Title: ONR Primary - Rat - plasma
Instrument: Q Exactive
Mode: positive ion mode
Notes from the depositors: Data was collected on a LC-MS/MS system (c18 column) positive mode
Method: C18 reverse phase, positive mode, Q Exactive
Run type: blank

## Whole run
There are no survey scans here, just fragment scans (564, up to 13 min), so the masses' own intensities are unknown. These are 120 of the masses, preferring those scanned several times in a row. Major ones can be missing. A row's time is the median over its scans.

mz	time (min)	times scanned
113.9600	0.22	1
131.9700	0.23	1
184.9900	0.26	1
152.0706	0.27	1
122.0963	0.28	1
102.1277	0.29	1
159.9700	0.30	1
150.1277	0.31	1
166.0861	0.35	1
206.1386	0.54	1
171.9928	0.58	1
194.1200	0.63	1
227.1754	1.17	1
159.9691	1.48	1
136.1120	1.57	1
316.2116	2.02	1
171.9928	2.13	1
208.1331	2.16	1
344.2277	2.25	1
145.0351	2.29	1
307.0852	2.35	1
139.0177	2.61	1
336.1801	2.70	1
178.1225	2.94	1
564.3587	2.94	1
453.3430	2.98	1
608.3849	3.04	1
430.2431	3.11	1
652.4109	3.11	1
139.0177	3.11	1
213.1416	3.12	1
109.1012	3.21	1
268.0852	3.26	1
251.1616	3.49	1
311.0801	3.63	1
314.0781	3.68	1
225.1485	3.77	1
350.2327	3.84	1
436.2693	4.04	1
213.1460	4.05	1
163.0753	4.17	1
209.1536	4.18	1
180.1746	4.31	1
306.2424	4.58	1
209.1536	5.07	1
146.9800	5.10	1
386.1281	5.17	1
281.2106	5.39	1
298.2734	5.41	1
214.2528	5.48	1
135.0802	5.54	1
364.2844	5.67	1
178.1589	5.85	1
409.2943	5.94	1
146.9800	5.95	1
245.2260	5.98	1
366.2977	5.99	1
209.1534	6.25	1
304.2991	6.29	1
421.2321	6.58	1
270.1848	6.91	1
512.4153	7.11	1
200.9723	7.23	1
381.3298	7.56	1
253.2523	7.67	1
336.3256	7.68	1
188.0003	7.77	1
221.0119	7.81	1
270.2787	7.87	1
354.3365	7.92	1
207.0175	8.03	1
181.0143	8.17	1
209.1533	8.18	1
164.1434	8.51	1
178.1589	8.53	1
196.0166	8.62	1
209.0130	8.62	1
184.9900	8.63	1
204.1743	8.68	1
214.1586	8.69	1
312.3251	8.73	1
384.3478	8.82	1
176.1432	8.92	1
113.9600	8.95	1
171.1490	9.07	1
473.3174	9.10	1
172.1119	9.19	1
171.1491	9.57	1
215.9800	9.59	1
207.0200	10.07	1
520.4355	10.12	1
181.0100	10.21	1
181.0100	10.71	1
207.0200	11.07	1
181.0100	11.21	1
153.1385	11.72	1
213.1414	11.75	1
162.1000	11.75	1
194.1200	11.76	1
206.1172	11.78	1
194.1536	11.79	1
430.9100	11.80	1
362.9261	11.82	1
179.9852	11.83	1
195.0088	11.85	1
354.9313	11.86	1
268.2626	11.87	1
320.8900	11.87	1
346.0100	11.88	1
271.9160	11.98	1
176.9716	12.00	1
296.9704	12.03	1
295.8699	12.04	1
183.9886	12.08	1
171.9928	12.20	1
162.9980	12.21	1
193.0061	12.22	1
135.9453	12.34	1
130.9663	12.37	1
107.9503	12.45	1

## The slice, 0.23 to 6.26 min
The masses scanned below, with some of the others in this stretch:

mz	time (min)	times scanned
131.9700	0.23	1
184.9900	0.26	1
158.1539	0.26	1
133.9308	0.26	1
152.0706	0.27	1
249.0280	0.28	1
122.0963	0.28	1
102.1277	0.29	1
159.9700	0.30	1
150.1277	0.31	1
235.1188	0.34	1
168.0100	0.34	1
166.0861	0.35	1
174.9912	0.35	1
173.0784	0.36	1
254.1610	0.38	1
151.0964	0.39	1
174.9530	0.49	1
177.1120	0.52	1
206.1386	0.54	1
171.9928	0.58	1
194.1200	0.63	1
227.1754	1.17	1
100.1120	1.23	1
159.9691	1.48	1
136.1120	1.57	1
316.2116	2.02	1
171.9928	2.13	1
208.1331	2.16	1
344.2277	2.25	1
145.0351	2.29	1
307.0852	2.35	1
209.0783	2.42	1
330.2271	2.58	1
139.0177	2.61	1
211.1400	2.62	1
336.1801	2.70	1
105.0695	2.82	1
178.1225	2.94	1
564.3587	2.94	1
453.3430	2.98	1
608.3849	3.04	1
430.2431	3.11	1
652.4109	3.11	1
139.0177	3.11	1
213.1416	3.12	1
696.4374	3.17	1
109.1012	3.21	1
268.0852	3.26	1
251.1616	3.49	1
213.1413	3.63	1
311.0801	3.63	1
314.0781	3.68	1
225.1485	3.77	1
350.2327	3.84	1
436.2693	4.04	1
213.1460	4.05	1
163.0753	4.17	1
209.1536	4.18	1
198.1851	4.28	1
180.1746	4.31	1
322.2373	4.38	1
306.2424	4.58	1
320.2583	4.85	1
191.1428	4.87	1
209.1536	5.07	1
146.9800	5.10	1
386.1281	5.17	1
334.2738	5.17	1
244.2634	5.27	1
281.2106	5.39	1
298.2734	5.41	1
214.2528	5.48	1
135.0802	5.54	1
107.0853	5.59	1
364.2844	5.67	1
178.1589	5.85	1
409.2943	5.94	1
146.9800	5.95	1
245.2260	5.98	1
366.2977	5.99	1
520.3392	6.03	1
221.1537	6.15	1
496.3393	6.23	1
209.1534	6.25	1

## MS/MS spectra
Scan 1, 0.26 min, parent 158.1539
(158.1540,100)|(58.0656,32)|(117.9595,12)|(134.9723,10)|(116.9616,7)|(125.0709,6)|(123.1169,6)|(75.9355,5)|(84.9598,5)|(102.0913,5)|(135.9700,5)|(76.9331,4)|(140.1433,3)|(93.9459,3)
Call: Ion C9H20NO+, likely [M+H]+ of C9H19NO; structure open.

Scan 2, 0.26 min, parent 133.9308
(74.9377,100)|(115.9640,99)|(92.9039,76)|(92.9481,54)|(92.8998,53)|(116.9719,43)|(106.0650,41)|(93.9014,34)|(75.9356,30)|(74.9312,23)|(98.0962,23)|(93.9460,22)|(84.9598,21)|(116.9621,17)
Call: Likely inorganic or metal-containing ion. Confidence 0.80.

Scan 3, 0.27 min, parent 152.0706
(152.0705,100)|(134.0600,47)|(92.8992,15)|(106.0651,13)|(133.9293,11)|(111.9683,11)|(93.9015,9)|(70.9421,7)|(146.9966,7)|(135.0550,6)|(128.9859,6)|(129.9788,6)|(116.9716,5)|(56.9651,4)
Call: Ion C8H10NO2+, likely [M+H]+ of C8H9NO2; structure open.

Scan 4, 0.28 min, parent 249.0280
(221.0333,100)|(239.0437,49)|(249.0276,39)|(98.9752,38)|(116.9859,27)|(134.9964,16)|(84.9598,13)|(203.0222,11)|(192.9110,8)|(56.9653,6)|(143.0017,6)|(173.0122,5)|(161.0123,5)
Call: Likely calcium adduct ion: CaC7H13O7+. Confidence 0.95.

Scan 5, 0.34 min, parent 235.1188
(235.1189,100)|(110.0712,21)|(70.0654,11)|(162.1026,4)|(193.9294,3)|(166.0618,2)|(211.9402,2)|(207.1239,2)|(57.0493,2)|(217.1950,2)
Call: [M+H]+ of C11H14N4O2. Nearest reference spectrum Cyclo(his-pro), O=C1NC(Cc2cnc[nH]2)C(=O)N2CCCC12; the fit is partial, so an isomer is as likely. Class: Organic acids and derivatives > Carboxylic acids and derivatives.
Peak formulas, by exact mass: 235.1189 C11H15N4O2+ (precursor) | 207.1239 C10H15N4O+ (CO lost) | 166.0618 C7H8N3O2+ (C4H7N lost) | 162.1026 C9H12N3+ (C2H3NO2 lost) | 110.0712 C5H8N3+ (C6H7NO2 lost) | 70.0654 C4H8N+ (C7H7N3O2 lost)

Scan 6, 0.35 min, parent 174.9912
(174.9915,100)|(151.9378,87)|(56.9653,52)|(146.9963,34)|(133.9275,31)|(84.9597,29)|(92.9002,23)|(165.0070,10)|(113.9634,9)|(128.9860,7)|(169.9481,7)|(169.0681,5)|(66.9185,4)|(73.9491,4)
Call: Likely inorganic or metal-containing ion. Confidence 0.80.

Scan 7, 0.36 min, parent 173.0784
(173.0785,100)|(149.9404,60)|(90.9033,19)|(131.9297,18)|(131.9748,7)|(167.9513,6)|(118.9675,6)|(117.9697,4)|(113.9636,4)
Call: Likely inorganic or metal-containing ion. Confidence 0.80.

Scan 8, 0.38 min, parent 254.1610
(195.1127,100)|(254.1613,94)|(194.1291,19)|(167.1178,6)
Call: [M+H]+ of C11H19N5O2; a weak lead is Verpacamide A, NC(N)=NCCCC1NC(=O)C2CCCN2C1=O or something close to it. Confidence 0.60. Likely class: Carboxylic acids and derivatives.
Peak formulas, by exact mass: 254.1613 C11H20N5O2+ (precursor) | 195.1127 C10H15N2O2+ (CH5N3 lost) | 194.1291 C10H16N3O+ (CH4N2O lost) | 167.1178 C9H15N2O+ (C2H5N3O lost)

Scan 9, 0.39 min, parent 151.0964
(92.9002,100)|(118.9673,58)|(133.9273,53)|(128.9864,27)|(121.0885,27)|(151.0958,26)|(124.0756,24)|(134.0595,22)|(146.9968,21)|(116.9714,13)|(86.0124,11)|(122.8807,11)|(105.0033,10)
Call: Best ion formula, uncertain: C6H15O4+.

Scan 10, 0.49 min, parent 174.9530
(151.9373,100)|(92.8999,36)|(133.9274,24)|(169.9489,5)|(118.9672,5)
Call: Likely inorganic or metal-containing ion. Confidence 0.80.

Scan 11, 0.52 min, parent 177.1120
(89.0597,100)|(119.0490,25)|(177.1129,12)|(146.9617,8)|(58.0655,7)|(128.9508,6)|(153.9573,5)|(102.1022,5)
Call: Composition C8H17O4+; not identified further. Confidence 1.00.
Peak formulas, by exact mass: 177.1129 C8H17O4+ (precursor) | 89.0597 C4H9O2+ (C4H8O2 lost)

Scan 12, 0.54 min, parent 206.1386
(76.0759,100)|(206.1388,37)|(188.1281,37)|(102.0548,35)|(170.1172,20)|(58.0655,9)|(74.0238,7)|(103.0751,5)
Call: [M+H]+ of Dexpanthenol (C9H19NO4); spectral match. CC(C)(CO)C(O)C(=O)NCCCO. Compound class: Lipids and lipid-like molecules > Fatty Acyls.
Peak formulas, by exact mass: 206.1388 C9H20NO4+ (precursor) | 188.1281 C9H18NO3+ (H2O lost) | 170.1172 C9H16NO2+ (2 H2O lost) | 103.0751 C5H11O2+ (*C(O)C(C)(C)CO) | 102.0548 C4H8NO2+ (*C(=O)NCCCO) | 76.0759 C3H10NO+ (C6H10O3 lost) | 74.0238 C2H4NO2+ (C7H16O2 lost) | 58.0655 C3H8N+ (C6H12O4 lost)

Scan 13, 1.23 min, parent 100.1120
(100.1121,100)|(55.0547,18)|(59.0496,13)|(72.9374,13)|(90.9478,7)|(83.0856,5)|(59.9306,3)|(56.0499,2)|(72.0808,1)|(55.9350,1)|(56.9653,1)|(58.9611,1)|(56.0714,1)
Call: Composition C6H14N+; not identified further.

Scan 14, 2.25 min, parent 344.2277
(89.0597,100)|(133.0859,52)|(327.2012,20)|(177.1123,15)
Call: heptaethylene glycol, OCCOCCOCCOCCOCCOCCOCCO; C14H30O8, [M+NH4]+. No standard was run. Confidence 0.96. Likely class: Organooxygen compounds.
Candidates for C14H30O8 [M+NH4]+, with the chance of each: heptaethylene glycol, OCCOCCOCCOCCOCCOCCOCCO (96%) | other (4%)
Peak formulas, by exact mass: 327.2012 C14H31O8+ (NH3 lost) | 177.1123 C8H17O4+ (*CCOCCOCCOCCO) | 133.0859 C6H13O3+ (*CCOCCOCCO) | 89.0597 C4H9O2+ (*CCOCCO)

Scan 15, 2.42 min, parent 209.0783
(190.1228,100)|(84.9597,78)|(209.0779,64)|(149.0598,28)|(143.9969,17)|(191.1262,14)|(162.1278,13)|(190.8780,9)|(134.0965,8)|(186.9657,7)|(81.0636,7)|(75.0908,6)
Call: No confident formula. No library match.

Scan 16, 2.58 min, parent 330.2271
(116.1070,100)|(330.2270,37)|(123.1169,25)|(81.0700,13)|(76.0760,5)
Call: Ion C17H32NO5+, likely [M+H]+ of C17H31NO5; structure open. Confidence 0.97. Likely class: Fatty Acyls.
Candidates for C17H31NO5 [M+H]+, with the chance of each: COCCN1C(C)(C)CC(OC(=O)CCCC(=O)O)CC1(C)C (in silico) (9%) | COCCN1C(C)(C)CC(OC(=O)CCC(=O)OC)CC1(C)C (in silico) (6%) | other (85%)
Peak formulas, by exact mass: 330.2270 C17H32NO5+ (precursor) | 123.1169 C9H15+ | 116.1070 C6H14NO+ | 81.0700 C6H9+ | 76.0760 C3H10NO+

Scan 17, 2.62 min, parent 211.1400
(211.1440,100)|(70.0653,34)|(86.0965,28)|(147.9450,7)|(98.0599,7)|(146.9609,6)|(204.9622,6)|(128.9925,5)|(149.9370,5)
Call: Formula candidates: C6H19N4O4+ 0.36. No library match.

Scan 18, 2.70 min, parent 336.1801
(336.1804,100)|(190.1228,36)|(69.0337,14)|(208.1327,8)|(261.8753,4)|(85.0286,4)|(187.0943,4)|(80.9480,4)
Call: Composition C18H26NO5+; not identified further. Confidence 0.98.
Peak formulas, by exact mass: 336.1804 C18H26NO5+ (precursor) | 208.1327 C12H18NO2+ (C6H8O3 lost) | 190.1228 C12H16NO+ (C6H10O4 lost) | 85.0286 C4H5O2+ | 69.0337 C4H5O+

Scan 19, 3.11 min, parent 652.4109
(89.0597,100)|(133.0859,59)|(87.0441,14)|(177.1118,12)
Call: Formula C28H58O15, ion [M+NH4]+. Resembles HO-PEG14-OH (OCCOCCOCCOCCOCCOCCOCCOCCOCCOCCOCCOCCOCCOCCO) but not peak for peak; possibly an isomer.
Peak formulas, by exact mass: 177.1118 C8H17O4+ | 133.0859 C6H13O3+ | 89.0597 C4H9O2+ | 87.0441 C4H7O2+

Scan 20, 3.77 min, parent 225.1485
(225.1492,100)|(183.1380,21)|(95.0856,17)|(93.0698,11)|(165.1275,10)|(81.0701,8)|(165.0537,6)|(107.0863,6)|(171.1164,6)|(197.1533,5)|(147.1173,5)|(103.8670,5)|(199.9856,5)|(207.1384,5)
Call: Composition C13H21O3+; not identified further. Confidence 0.99.
Peak formulas, by exact mass: 225.1492 C13H21O3+ (precursor) | 207.1384 C13H19O2+ (H2O lost) | 197.1533 C12H21O2+ (CO lost) | 183.1380 C11H19O2+ (C2H2O lost) | 171.1164 C13H15+ (3 H2O lost) | 165.1275 C11H17O+ (C2H4O2 lost) | 147.1173 C11H15+ (C2H6O3 lost) | 107.0863 C8H11+ (C5H10O3 lost) | 95.0856 C7H11+ (C6H10O3 lost) | 93.0698 C7H9+ (C6H12O3 lost) | 81.0701 C6H9+ (C7H12O3 lost)

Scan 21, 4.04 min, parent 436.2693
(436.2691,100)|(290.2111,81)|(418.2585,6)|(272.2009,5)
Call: Ion C24H38NO6+, likely [M+H]+ of C24H37NO6; structure open. Confidence 0.76.
Peak formulas, by exact mass: 436.2691 C24H38NO6+ (precursor) | 418.2585 C24H36NO5+ (H2O lost) | 290.2111 C18H28NO2+ (C6H10O4 lost) | 272.2009 C18H26NO+ (C6H12O5 lost)

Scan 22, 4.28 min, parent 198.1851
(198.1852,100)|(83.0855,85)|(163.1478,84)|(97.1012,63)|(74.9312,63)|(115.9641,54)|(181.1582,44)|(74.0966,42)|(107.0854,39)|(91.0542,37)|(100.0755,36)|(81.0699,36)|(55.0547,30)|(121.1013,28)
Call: Composition C12H24NO+; not identified further. Confidence 1.00.
Candidates for C12H25NO2 [M+H-H2O]+, with the chance of each: 3-hydroxydodecanamide, CCCCCCCCCC(O)CC(N)=O (7%) | CCCCCCC(O)CCCCC(N)=O (in silico) (3%) | other (90%)
Peak formulas, by exact mass: 198.1852 C12H24NO+ (precursor) | 181.1582 C12H21O+ (NH3 lost) | 163.1478 C12H19+ (H2O + NH3 lost) | 121.1013 C9H13+ | 107.0854 C8H11+ | 100.0755 C5H10NO+ (C7H14 lost) | 97.1012 C7H13+ (C5H11NO lost) | 91.0542 C7H7+ | 83.0855 C6H11+ (C6H13NO lost) | 81.0699 C6H9+ (C6H15NO lost) | 74.0966 C4H12N+ (C8H12O lost) | 55.0547 C4H7+ (C8H17NO lost)

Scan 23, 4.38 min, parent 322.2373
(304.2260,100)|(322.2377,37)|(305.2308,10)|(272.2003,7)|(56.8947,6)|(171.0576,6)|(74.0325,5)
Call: Ion C19H32NO3+, likely [M+H]+ of C19H31NO3; structure open. Confidence 0.93.
Candidates for C19H31NO3 [M+H]+, with the chance of each: Penicolinate D, COC(=O)c1ccc(CCCCCCCCCCC(C)O)cn1 (9%) | CCCCCCCCC1CCC(O)c2[nH]c(C)c(OC)c(=O)c21 (3%) | other (88%)
Peak formulas, by exact mass: 322.2377 C19H32NO3+ (precursor) | 304.2260 C19H30NO2+ (H2O lost) | 272.2003 C18H26NO+

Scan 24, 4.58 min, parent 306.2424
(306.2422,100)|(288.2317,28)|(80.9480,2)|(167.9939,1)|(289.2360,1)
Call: Composition C19H32NO2+; not identified further. Confidence 0.99.
Peak formulas, by exact mass: 306.2422 C19H32NO2+ (precursor) | 288.2317 C19H30NO+ (H2O lost)

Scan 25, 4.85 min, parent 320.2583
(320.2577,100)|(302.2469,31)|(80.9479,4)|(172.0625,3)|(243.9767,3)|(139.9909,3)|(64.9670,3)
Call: Composition C20H34NO2+; not identified further. Confidence 0.98.
Candidates for C20H33NO2 [M+H]+, with the chance of each: CC(O)C1CCC2C3CCC4NC(=O)CCC4(C)C3CCC12C (9%) | CC12CCCC1C1CCC3CC(=O)NC(CO)CC3(C)C1CC2 (3%) | other (88%)
Peak formulas, by exact mass: 320.2577 C20H34NO2+ (precursor) | 302.2469 C20H32NO+ (H2O lost)

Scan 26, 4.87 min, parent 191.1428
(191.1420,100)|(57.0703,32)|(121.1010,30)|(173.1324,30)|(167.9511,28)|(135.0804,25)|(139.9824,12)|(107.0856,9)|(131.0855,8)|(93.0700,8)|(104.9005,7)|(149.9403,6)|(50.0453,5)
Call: Composition C13H19O+; not identified further. Confidence 1.00.
Peak formulas, by exact mass: 191.1420 C13H19O+ (precursor) | 173.1324 C13H17+ (H2O lost) | 135.0804 C9H11O+ (C4H8 lost) | 131.0855 C10H11+ (C3H8O lost) | 121.1010 C9H13+ (C4H6O lost) | 107.0856 C8H11+ (C5H8O lost) | 93.0700 C7H9+ (C6H10O lost) | 57.0703 C4H9+ (C9H10O lost)

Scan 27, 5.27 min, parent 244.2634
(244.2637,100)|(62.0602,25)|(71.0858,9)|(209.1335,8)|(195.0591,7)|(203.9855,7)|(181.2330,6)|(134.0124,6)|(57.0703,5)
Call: Ion C15H34NO+, likely [M+H]+ of C15H33NO; structure open. Confidence 0.95.
Candidates for C15H33NO [M+H]+, with the chance of each: laurixamine, CCCCCCCCCCCCOCCCN (28%) | other (72%)
Peak formulas, by exact mass: 244.2637 C15H34NO+ (precursor) | 71.0858 C5H11+ (C10H23NO lost) | 62.0602 C2H8NO+ (C13H26 lost) | 57.0703 C4H9+ (C11H25NO lost)

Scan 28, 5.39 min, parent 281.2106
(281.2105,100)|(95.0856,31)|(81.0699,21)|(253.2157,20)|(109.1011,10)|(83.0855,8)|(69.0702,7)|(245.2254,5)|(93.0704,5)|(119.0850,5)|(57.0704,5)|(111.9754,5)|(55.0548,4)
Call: Composition C17H29O3+; not identified further. Confidence 0.99.
Peak formulas, by exact mass: 281.2105 C17H29O3+ (precursor) | 253.2157 C16H29O2+ (CO lost) | 119.0850 C9H11+ (C8H18O3 lost) | 109.1011 C8H13+ (C9H16O3 lost) | 95.0856 C7H11+ (C10H18O3 lost) | 93.0704 C7H9+ (C10H20O3 lost) | 83.0855 C6H11+ (C11H18O3 lost) | 81.0699 C6H9+ | 69.0702 C5H9+ | 57.0704 C4H9+ | 55.0548 C4H7+

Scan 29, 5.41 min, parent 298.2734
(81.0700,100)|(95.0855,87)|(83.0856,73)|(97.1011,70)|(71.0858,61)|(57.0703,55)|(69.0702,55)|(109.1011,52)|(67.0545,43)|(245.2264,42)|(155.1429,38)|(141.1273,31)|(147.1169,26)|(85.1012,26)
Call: Composition C18H36NO2+; not identified further. Confidence 1.00.
Peak formulas, by exact mass: 245.2264 C18H29+ (2 H2O + NH3 lost) | 155.1429 C10H19O+ (C8H17NO lost) | 147.1169 C11H15+ | 141.1273 C9H17O+ (C9H19NO lost) | 109.1011 C8H13+ (C10H23NO2 lost) | 97.1011 C7H13+ | 95.0855 C7H11+ | 85.1012 C6H13+ | 83.0856 C6H11+ | 81.0700 C6H9+ | 71.0858 C5H11+ | 69.0702 C5H9+ | 67.0545 C5H7+ | 57.0703 C4H9+

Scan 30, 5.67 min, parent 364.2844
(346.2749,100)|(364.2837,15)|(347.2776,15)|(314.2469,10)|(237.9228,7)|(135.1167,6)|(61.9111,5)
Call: Ion C22H38NO3+, likely [M+H]+ of C22H37NO3; structure open. Confidence 0.98.
Peak formulas, by exact mass: 364.2837 C22H38NO3+ (precursor) | 346.2749 C22H36NO2+ (H2O lost) | 314.2469 C21H32NO+ | 135.1167 C10H15+

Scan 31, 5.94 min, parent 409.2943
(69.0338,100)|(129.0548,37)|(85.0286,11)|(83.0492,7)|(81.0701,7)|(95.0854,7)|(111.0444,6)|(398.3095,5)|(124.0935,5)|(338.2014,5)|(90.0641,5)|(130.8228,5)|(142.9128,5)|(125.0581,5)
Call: Formula candidates: C24H41O5+ 0.87. The first would be C24H40O5 as [M+H]+. Assuming C24H41O5+: fragment formulas: 129.0548 C6H9O3+, 111.0444 C6H7O2+, 95.0854 C7H11+, 85.0286 C4H5O2+, 83.0492 C5H7O+, 81.0701 C6H9+, 69.0338 C4H5O+. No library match.

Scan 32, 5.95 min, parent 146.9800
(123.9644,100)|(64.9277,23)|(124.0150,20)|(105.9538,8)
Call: Likely inorganic or metal-containing ion. This scan alone may not settle the call. Confidence 0.76.

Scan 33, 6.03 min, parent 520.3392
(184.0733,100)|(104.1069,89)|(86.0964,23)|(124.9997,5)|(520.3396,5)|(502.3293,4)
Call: LPC 18:2, C26H50NO7P, [M+H]+; lysophosphatidylcholine by its class-specific fragments. The chain is known only by its carbons and double bonds.
Peak formulas, by exact mass: 520.3396 C26H51NO7P+ (precursor) | 502.3293 C26H49NO6P+ (H2O lost) | 184.0733 C5H15NO4P+ | 124.9997 C2H6O4P+ | 104.1069 C5H14NO+ | 86.0964 C5H12N+

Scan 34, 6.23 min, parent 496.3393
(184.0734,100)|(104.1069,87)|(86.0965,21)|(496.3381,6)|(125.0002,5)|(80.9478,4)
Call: Lipid: LPC 16:0 (C24H50NO7P, [M+H]+).
Peak formulas, by exact mass: 496.3381 C24H51NO7P+ (precursor) | 184.0734 C5H15NO4P+ | 125.0002 C2H6O4P+ | 104.1069 C5H14NO+ | 86.0965 C5H12N+

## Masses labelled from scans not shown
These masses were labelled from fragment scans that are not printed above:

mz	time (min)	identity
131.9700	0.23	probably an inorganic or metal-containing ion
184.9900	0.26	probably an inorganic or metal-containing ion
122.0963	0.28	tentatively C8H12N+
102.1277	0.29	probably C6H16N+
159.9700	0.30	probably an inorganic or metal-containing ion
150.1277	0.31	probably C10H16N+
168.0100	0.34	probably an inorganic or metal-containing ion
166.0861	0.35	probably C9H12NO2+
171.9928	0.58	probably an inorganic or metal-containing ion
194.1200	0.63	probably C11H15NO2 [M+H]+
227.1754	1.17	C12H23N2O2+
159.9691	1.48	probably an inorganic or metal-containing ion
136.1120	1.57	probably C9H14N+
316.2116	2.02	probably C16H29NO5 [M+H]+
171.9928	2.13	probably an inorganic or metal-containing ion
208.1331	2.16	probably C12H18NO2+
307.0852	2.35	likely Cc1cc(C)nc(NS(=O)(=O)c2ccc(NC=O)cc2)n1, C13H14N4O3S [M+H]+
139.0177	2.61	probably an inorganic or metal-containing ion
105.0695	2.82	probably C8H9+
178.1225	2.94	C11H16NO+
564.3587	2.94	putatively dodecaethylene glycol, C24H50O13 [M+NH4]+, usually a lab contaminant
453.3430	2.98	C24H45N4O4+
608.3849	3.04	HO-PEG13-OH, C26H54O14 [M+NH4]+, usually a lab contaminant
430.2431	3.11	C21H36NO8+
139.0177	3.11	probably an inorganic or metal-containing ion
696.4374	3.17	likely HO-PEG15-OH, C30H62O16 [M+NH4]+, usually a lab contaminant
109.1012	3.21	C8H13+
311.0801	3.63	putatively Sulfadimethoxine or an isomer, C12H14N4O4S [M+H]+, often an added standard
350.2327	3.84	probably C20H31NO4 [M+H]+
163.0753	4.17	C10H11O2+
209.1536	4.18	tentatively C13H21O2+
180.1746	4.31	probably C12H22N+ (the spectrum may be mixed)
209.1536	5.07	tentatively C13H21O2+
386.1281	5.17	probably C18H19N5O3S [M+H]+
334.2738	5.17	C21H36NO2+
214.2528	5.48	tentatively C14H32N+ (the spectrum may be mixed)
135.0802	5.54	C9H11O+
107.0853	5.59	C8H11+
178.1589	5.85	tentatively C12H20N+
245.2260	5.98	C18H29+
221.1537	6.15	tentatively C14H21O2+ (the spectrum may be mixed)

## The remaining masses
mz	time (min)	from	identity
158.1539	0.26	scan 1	probably C9H19NO [M+H]+
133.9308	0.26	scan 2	probably an inorganic or metal-containing ion
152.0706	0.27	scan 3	probably C8H9NO2 [M+H]+
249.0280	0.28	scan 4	probably a calcium adduct ion
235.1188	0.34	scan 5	tentatively Cyclo(his-pro) or an isomer, C11H14N4O2 [M+H]+
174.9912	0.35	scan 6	probably an inorganic or metal-containing ion
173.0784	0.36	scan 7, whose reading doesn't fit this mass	not assigned
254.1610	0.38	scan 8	tentatively Verpacamide A or an isomer, C11H19N5O2 [M+H]+
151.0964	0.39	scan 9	tentatively C6H15O4+
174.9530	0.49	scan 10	probably an inorganic or metal-containing ion
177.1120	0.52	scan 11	C8H17O4+
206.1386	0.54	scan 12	putatively Dexpanthenol, C9H19NO4 [M+H]+
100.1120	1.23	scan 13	probably C6H14N+
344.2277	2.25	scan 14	heptaethylene glycol, C14H30O8 [M+NH4]+, usually a lab contaminant
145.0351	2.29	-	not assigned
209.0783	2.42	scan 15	not assigned
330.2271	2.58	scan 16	probably C17H31NO5 [M+H]+
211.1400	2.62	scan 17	not assigned
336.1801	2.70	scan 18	C18H26NO5+
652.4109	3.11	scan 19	tentatively HO-PEG14-OH or an isomer, C28H58O15 [M+NH4]+, usually a lab contaminant
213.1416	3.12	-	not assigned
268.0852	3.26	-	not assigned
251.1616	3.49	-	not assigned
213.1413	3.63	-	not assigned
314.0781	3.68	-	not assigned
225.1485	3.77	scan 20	C13H21O3+
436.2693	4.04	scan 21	probably C24H37NO6 [M+H]+
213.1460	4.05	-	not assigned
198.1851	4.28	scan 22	C12H24NO+
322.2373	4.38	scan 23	probably C19H31NO3 [M+H]+
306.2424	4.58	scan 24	C19H32NO2+
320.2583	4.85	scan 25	C20H34NO2+
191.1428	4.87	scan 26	C13H19O+
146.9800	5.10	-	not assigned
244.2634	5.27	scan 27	probably C15H33NO [M+H]+
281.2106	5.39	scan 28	C17H29O3+
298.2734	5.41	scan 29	C18H36NO2+
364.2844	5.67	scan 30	probably C22H37NO3 [M+H]+
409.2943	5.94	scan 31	not assigned
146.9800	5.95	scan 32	probably an inorganic or metal-containing ion
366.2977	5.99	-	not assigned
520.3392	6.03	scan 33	LPC 18:2, C26H50NO7P [M+H]+
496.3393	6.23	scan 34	LPC 16:0, C24H50NO7P [M+H]+
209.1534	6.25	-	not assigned